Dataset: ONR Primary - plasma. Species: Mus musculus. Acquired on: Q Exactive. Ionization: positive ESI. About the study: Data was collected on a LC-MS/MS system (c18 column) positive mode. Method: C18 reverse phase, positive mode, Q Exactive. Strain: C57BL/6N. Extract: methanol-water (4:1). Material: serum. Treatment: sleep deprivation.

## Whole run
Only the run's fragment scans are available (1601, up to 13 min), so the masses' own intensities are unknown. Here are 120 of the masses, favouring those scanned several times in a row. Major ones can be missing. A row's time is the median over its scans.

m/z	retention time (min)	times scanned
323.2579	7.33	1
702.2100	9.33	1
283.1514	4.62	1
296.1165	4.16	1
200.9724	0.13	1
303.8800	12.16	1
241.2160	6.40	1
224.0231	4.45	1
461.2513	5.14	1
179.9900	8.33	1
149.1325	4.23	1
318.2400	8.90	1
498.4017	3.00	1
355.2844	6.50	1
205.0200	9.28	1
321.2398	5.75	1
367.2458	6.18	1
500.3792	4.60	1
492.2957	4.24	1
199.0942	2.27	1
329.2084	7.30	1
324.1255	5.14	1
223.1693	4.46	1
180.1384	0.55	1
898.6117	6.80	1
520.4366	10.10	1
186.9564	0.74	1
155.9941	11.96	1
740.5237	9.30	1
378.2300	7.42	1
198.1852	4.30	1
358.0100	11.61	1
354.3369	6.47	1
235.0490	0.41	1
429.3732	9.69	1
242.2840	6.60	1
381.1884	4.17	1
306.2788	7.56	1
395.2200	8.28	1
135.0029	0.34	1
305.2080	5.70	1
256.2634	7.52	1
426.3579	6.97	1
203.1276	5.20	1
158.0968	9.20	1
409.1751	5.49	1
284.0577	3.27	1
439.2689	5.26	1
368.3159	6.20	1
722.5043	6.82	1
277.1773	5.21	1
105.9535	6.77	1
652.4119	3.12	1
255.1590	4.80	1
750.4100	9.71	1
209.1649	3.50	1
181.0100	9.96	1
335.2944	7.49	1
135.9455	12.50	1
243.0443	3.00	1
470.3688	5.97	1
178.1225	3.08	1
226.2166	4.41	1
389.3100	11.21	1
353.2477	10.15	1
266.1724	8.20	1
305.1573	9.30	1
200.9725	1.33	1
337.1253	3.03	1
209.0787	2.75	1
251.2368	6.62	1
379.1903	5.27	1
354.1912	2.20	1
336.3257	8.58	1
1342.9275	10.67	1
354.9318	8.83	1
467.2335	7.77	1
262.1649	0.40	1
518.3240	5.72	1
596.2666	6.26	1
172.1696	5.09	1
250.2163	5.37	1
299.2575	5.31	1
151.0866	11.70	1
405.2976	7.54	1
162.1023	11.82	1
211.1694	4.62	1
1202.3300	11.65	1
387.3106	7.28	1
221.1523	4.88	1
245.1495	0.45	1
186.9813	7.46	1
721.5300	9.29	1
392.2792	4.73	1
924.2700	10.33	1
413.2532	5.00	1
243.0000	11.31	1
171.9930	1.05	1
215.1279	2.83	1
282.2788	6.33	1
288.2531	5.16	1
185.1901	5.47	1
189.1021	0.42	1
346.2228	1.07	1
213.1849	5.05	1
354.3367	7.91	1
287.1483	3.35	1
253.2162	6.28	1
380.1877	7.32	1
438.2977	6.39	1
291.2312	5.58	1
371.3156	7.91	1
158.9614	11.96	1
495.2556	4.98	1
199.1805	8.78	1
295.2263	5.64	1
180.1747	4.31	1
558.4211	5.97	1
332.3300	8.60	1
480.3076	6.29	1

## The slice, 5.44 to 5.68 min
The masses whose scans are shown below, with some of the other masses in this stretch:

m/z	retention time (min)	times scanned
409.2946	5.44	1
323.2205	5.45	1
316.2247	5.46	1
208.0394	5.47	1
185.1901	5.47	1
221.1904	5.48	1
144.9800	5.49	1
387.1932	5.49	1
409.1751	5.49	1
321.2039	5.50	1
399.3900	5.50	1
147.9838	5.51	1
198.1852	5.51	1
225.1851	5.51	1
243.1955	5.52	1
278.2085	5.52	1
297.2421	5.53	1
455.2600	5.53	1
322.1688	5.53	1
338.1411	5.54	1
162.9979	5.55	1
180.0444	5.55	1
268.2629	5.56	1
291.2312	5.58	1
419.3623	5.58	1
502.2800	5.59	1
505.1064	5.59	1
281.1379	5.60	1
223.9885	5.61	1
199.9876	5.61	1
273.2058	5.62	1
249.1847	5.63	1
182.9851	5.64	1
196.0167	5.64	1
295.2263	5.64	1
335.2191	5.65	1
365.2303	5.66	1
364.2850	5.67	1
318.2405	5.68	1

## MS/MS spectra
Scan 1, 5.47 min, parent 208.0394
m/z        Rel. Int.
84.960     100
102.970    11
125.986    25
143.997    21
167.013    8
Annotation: Likely calcium adduct ion: CaC7H10N3O2+.

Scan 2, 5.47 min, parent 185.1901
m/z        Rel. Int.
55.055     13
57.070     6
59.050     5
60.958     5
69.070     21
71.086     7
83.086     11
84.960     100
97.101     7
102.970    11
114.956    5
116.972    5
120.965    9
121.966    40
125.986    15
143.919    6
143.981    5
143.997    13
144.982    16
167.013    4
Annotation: Best ion formula, uncertain: C12H25O+. Much of the strong signal is not assigned to this ion.

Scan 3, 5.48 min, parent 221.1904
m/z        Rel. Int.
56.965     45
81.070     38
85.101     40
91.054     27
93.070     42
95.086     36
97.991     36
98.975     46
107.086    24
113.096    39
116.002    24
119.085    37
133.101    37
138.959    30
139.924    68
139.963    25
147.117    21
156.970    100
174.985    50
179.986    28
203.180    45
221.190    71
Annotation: Mass differences fit H2O to 203.180. Best ion formula, uncertain: C15H25O+. Much of the strong signal is not assigned to this ion.

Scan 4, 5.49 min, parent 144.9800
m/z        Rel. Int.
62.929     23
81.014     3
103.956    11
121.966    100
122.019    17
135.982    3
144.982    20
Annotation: Likely inorganic or metal-containing ion.

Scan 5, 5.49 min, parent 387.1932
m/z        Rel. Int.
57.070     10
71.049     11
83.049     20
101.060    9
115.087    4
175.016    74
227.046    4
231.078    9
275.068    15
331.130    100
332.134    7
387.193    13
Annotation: Mass differences fit C4H8 to 331.130. Best ion formula, uncertain: C21H27N2O5+.

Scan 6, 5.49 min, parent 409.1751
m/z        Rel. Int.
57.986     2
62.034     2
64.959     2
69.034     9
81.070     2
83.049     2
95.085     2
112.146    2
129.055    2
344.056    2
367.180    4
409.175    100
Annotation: Best ion formula, uncertain: C21H26N2NaO5+. Another ion of the same compound would help confirm this.

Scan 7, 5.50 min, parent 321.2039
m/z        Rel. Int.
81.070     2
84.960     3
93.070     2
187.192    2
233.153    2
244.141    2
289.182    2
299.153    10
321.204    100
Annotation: Best ion formula, uncertain: C17H30NaO4+. Another ion of the same compound would help confirm this.

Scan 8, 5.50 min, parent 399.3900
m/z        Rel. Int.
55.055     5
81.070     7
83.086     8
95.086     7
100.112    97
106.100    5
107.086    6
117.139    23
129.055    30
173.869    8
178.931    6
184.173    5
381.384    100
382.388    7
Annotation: Fragments with one fitting formula: 129.055 C6H9O3+, 117.139 C6H17N2+, 100.112 C6H14N+, 83.086 C6H11+, 81.070 C6H9+.

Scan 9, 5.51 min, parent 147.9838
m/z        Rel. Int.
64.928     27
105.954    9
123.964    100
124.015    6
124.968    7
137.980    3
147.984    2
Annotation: Likely inorganic or metal-containing ion.

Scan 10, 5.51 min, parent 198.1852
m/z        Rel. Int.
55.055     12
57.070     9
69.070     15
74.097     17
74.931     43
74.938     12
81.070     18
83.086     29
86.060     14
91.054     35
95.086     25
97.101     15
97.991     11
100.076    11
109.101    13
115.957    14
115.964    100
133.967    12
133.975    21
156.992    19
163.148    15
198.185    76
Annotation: Mass differences fit H2O + NH3 to 163.148. The ion is C12H24NO+.

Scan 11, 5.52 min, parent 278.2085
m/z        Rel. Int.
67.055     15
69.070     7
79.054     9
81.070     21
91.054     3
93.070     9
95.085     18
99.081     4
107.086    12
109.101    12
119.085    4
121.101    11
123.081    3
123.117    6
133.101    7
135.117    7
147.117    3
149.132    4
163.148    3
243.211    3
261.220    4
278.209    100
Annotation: The ion is C15H29NNaO2+. Another ion of the same compound would help confirm this.

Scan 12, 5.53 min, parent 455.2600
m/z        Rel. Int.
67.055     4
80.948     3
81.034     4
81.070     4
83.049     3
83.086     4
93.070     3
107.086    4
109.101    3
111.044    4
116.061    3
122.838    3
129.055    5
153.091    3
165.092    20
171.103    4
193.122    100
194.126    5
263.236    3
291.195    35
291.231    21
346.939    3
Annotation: Fragments with one fitting formula: 165.092 C10H13O2+. Ranked ion formulas (unconfirmed): C31H35O3+ 0.09.

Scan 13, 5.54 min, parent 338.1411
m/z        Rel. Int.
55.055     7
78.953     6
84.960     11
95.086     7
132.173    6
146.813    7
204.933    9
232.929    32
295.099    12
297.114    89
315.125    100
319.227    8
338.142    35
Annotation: Fragments with one fitting formula: 95.086 C7H11+, 55.055 C4H7+.

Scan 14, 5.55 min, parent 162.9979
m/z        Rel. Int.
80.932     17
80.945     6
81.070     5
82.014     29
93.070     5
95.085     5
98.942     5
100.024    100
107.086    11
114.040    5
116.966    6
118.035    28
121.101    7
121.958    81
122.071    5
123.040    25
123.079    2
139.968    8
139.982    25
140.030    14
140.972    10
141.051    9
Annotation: Not annotated.

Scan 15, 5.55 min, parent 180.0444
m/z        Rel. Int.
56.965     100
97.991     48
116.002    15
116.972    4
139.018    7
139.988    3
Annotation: Likely calcium adduct ion: CaC6H10N3O+.

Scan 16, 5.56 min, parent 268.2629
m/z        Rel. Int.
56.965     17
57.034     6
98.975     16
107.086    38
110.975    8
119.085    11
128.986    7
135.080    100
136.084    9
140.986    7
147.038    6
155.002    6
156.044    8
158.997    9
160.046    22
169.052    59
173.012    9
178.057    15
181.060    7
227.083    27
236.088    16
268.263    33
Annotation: Fragments with one fitting formula: 57.034 C3H5O+.

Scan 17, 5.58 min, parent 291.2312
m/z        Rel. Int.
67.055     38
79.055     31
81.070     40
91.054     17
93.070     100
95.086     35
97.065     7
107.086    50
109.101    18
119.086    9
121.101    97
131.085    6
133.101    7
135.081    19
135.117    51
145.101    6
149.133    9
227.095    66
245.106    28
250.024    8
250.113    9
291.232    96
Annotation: The ion is C19H31O2+. Class: Fatty Acyls.

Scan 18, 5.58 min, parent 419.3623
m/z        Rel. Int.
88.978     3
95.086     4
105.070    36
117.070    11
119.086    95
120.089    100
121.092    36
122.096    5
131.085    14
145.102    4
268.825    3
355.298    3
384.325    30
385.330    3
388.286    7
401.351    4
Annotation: Mass differences fit H2O + NH3 to 384.325. Best ion formula, uncertain: C26H47N2O2+.
Candidates for C26H46N2O2 [M+H]+, with the chance of each: CC(CCC(=O)NCCN)C1CCC2C3CCC4CC(O)CCC4(C)C3CCC12C (0.15) | CC(CCC(=O)NCCN)C1CCC2C3C(O)CC4CCCCC4(C)C3CCC12C (in silico) (0.03) | not listed (0.82)

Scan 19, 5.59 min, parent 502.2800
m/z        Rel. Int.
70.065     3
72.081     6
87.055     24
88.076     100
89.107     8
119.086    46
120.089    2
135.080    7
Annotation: Fragments with one fitting formula: 119.086 C9H11+, 89.107 C4H13N2+, 88.076 C4H10NO+, 87.055 C3H7N2O+, 72.081 C4H10N+.

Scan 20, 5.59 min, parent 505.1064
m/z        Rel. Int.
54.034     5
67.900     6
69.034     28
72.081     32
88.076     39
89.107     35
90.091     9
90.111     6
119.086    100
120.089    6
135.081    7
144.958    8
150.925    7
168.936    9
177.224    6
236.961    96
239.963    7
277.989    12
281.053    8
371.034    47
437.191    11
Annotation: Fragments with one fitting formula: 119.086 C9H11+, 89.107 C4H13N2+, 88.076 C4H10NO+, 72.081 C4H10N+, 69.034 C4H5O+.

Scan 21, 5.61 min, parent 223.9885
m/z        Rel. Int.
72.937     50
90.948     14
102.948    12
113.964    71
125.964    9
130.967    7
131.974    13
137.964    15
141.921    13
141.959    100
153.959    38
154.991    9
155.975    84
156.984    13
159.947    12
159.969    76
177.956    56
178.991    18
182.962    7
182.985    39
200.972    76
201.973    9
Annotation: Likely inorganic or metal-containing ion.

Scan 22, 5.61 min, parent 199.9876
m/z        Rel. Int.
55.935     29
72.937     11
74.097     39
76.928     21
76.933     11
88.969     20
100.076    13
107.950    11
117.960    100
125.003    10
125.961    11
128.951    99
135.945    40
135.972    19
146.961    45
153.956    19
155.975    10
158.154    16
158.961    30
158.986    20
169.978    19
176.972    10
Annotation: Likely inorganic or metal-containing ion.

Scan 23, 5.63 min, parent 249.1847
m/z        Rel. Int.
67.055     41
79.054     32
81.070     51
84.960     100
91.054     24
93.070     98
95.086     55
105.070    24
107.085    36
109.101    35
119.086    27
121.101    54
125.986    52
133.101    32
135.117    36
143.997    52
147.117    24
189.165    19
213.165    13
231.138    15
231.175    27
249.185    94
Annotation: Mass differences fit H2O to 231.175, 2 H2O to 213.165. The ion is C16H25O2+.

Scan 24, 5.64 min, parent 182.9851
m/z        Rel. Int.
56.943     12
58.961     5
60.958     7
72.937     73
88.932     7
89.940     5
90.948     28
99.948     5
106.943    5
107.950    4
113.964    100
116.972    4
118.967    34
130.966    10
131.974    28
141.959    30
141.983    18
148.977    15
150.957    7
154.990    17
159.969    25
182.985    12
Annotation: Likely inorganic or metal-containing ion.

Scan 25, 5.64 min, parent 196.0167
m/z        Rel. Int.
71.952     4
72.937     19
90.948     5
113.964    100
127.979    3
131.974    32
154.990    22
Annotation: Likely inorganic or metal-containing ion.

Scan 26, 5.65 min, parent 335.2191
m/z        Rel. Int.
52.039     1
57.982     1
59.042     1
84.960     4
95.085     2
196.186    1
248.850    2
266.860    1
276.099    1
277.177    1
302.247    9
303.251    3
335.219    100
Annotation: Best ion formula, uncertain: C18H32NaO4+. This scan alone may not settle the call.

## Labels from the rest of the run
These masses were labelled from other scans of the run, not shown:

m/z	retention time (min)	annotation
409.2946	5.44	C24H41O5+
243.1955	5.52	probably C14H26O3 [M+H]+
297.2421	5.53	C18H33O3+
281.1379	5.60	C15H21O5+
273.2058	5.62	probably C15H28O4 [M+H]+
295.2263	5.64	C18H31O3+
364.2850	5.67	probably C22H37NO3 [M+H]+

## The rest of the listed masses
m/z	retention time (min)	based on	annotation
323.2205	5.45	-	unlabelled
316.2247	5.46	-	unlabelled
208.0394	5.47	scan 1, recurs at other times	probably a calcium adduct ion (perhaps background, or a peak's tail)
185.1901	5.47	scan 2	tentatively C12H25O+ (the spectrum may be mixed)
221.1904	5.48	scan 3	tentatively C15H25O+ (the spectrum may be mixed)
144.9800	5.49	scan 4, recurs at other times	probably an inorganic or metal-containing ion (perhaps background, or a peak's tail)
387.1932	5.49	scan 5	tentatively C21H27N2O5+
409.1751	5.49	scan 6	tentatively C21H26N2NaO5+
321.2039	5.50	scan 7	tentatively C17H30NaO4+
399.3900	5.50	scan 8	unlabelled
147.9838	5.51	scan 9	probably an inorganic or metal-containing ion
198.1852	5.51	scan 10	probably C12H24NO+
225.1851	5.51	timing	probably [M+H-H2O]+ of the molecule that gives 243.1955 (C14H26O3)
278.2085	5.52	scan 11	probably C15H29NNaO2+
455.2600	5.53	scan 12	unlabelled
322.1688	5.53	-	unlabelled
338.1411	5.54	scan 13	unlabelled
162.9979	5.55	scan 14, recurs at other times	unlabelled (perhaps background, or a peak's tail)
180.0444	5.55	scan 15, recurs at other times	probably a calcium adduct ion (perhaps background, or a peak's tail)
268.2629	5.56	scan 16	unlabelled
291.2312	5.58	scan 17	C19H31O2+
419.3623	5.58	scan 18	tentatively C26H47N2O2+
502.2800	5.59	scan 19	unlabelled
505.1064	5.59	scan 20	unlabelled
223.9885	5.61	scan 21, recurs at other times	probably an inorganic or metal-containing ion (perhaps background, or a peak's tail)
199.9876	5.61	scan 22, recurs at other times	probably an inorganic or metal-containing ion (perhaps background, or a peak's tail)
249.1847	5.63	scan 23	C16H25O2+
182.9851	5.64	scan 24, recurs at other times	probably an inorganic or metal-containing ion (perhaps background, or a peak's tail)
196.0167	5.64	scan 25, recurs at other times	probably an inorganic or metal-containing ion (perhaps background, or a peak's tail)
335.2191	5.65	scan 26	tentatively C18H32NaO4+
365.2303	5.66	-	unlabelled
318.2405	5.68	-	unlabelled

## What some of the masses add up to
- At 5.52 min, 2 masses probably come from one molecule, C14H26O3: 243.1955 [M+H]+ and 225.1851 [M+H-H2O]+.